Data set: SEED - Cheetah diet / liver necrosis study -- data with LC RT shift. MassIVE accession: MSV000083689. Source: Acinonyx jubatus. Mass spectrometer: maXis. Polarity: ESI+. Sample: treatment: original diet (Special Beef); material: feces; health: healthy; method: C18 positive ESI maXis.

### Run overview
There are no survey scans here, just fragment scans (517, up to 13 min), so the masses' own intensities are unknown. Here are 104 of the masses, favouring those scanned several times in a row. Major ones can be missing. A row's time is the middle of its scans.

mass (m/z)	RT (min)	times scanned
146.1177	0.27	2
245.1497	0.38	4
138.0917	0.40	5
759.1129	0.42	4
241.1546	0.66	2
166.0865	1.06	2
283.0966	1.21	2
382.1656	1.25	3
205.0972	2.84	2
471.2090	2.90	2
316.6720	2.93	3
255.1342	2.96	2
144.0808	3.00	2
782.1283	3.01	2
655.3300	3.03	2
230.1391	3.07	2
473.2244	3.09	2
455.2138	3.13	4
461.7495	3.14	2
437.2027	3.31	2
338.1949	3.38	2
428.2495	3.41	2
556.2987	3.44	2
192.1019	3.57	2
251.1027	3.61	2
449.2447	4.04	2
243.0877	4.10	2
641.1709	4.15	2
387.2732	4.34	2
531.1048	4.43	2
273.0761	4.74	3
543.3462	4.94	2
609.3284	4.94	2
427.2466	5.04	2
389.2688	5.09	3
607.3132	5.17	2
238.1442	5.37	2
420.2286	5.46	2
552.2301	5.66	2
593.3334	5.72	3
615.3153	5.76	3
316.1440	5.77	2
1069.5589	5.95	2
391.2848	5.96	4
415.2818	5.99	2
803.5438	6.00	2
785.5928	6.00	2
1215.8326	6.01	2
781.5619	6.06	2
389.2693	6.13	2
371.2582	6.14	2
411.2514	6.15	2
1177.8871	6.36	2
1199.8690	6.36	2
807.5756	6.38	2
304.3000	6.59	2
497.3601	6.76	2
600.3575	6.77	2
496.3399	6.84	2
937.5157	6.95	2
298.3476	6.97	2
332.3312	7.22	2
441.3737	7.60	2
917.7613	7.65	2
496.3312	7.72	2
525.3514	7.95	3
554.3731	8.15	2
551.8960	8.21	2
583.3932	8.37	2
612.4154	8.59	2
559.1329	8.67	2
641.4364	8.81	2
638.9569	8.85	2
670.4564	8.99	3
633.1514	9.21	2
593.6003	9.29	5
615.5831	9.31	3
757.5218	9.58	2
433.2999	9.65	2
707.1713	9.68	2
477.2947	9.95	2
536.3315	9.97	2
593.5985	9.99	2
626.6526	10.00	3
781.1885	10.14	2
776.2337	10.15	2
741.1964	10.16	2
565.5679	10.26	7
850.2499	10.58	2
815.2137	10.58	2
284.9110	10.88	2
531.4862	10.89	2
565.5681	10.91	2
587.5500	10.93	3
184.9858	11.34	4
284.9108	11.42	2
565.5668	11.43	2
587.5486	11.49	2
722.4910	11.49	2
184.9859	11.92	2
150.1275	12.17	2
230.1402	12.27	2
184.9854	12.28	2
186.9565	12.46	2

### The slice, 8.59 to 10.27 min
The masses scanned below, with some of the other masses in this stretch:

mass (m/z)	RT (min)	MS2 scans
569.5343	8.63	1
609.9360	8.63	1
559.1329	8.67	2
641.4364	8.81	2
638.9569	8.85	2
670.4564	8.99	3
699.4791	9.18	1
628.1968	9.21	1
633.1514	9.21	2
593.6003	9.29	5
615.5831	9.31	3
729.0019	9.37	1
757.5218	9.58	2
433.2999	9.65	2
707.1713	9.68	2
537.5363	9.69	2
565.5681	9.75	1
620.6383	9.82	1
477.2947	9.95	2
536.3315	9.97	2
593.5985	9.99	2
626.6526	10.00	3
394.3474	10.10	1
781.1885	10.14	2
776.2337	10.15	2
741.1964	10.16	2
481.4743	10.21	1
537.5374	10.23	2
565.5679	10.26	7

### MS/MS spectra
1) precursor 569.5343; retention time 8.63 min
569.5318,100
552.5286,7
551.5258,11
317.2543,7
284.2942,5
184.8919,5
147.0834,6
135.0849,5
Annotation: Likely inorganic or metal-containing ion. This scan alone may not settle the call.

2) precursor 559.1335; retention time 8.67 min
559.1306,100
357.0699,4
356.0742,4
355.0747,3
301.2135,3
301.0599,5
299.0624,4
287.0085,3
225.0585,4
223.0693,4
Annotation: Likely siloxane background ion. This scan alone may not settle the call.

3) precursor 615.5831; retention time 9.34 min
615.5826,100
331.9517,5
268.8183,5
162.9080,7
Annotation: Best ion formula, uncertain: C38H76N2NaO2+. Another ion of the same compound would help confirm this.

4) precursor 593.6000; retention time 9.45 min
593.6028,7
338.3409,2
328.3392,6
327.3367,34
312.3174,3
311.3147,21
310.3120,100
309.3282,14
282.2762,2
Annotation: Ion formula C38H77N2O2+; adduct and structure open.

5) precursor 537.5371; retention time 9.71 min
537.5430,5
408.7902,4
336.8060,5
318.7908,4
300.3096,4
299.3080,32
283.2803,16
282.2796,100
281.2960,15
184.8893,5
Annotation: [M+H]+ of C34H68N2O2; a weak lead is N-[2-(hexadecanoylamino)ethyl]hexadecanamide, CCCCCCCCCCCCCCCC(=O)NCCNC(=O)CCCCCCCCCCCCCCC or something close to it. This scan alone may not settle the call.
Peak formulas, by exact mass: 281.2960: C18H37N2+; 282.2796: C18H36NO+

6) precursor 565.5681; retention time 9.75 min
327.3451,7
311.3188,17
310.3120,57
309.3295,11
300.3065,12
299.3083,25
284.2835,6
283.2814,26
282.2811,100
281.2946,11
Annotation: Best ion formula, uncertain: C36H73N2O2+. The call may need more than this one scan.

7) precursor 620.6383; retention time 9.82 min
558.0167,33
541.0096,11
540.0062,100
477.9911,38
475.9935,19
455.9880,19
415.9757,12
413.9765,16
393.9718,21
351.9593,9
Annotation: Likely inorganic or metal-containing ion. This scan alone may not settle the call.

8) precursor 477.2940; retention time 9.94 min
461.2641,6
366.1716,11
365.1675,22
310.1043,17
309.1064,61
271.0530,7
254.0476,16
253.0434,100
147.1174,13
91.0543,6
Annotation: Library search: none. Tentative formulas, best first: C30H41N2OS+, score 0.16. Small ions: 147.1174 C11H15+, 91.0543 C7H7+.

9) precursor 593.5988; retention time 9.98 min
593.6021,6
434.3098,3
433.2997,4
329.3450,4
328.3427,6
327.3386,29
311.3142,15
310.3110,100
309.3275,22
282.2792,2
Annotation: Likely CCCCCCCCCCCCCCCCCC(=O)NCCNC(=O)CCCCCCCCCCCCCCCCC or a close isomer (C38H76N2O2, [M+H]+). Likely class: Fatty Acyls.
Peak formulas, by exact mass: 309.3275: C20H41N2+; 310.3110: C20H40NO+; 593.6021: C38H77N2O2+ (precursor)

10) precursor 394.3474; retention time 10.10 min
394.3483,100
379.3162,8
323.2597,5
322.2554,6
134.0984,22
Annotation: Ion formula C28H44N+; adduct and structure open. This scan alone may not settle the call.

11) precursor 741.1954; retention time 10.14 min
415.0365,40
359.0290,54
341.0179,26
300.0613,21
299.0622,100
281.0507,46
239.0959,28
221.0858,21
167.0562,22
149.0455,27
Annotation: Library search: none. No formula scored well. Small ions: 167.0562 C6H7N4O2+, 149.0455 C6H5N4O+.

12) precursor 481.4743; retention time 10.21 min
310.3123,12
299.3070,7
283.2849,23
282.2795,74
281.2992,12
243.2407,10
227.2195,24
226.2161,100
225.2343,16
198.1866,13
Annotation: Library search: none. Tentative formulas, best first: C30H61N2O2+, score 0.23.

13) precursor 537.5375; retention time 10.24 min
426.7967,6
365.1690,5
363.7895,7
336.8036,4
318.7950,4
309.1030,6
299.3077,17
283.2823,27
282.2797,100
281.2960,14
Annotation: [M+H]+ of C34H68N2O2; a weak lead is N-[2-(hexadecanoylamino)ethyl]hexadecanamide, CCCCCCCCCCCCCCCC(=O)NCCNC(=O)CCCCCCCCCCCCCCC or something close to it. Likely class: Fatty Acyls.
Peak formulas, by exact mass: 281.2960: C18H37N2+; 282.2797: C18H36NO+

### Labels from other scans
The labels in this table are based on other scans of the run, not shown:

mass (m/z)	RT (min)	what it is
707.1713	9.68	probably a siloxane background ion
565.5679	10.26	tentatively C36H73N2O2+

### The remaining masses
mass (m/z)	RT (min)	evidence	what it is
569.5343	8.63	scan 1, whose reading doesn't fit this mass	unknown
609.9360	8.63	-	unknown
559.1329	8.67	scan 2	probably a siloxane background ion
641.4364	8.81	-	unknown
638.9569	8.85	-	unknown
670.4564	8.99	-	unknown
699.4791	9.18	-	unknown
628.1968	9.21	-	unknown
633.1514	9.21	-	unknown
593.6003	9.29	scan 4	probably C38H77N2O2+
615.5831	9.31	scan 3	tentatively C38H76N2NaO2+
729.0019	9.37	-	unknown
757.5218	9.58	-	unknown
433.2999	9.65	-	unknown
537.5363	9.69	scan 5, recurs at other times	tentatively N-[2-(hexadecanoylamino)ethyl]hexadecanamide or an isomer, C34H68N2O2 [M+H]+, usually a lab contaminant (perhaps background, or a peak's tail)
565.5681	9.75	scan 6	tentatively C36H73N2O2+
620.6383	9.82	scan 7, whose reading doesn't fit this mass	unknown
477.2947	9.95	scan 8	unknown
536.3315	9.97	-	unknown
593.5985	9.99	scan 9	likely CCCCCCCCCCCCCCCCCC(=O)NCCNC(=O)CCCCCCCCCCCCCCCCC or an isomer, C38H76N2O2 [M+H]+, usually a lab contaminant
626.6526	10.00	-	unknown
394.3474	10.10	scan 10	probably C28H44N+
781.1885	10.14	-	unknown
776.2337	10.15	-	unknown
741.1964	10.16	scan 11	unknown
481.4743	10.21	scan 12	unknown
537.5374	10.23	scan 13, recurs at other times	tentatively N-[2-(hexadecanoylamino)ethyl]hexadecanamide or an isomer, C34H68N2O2 [M+H]+, usually a lab contaminant (perhaps background, or a peak's tail)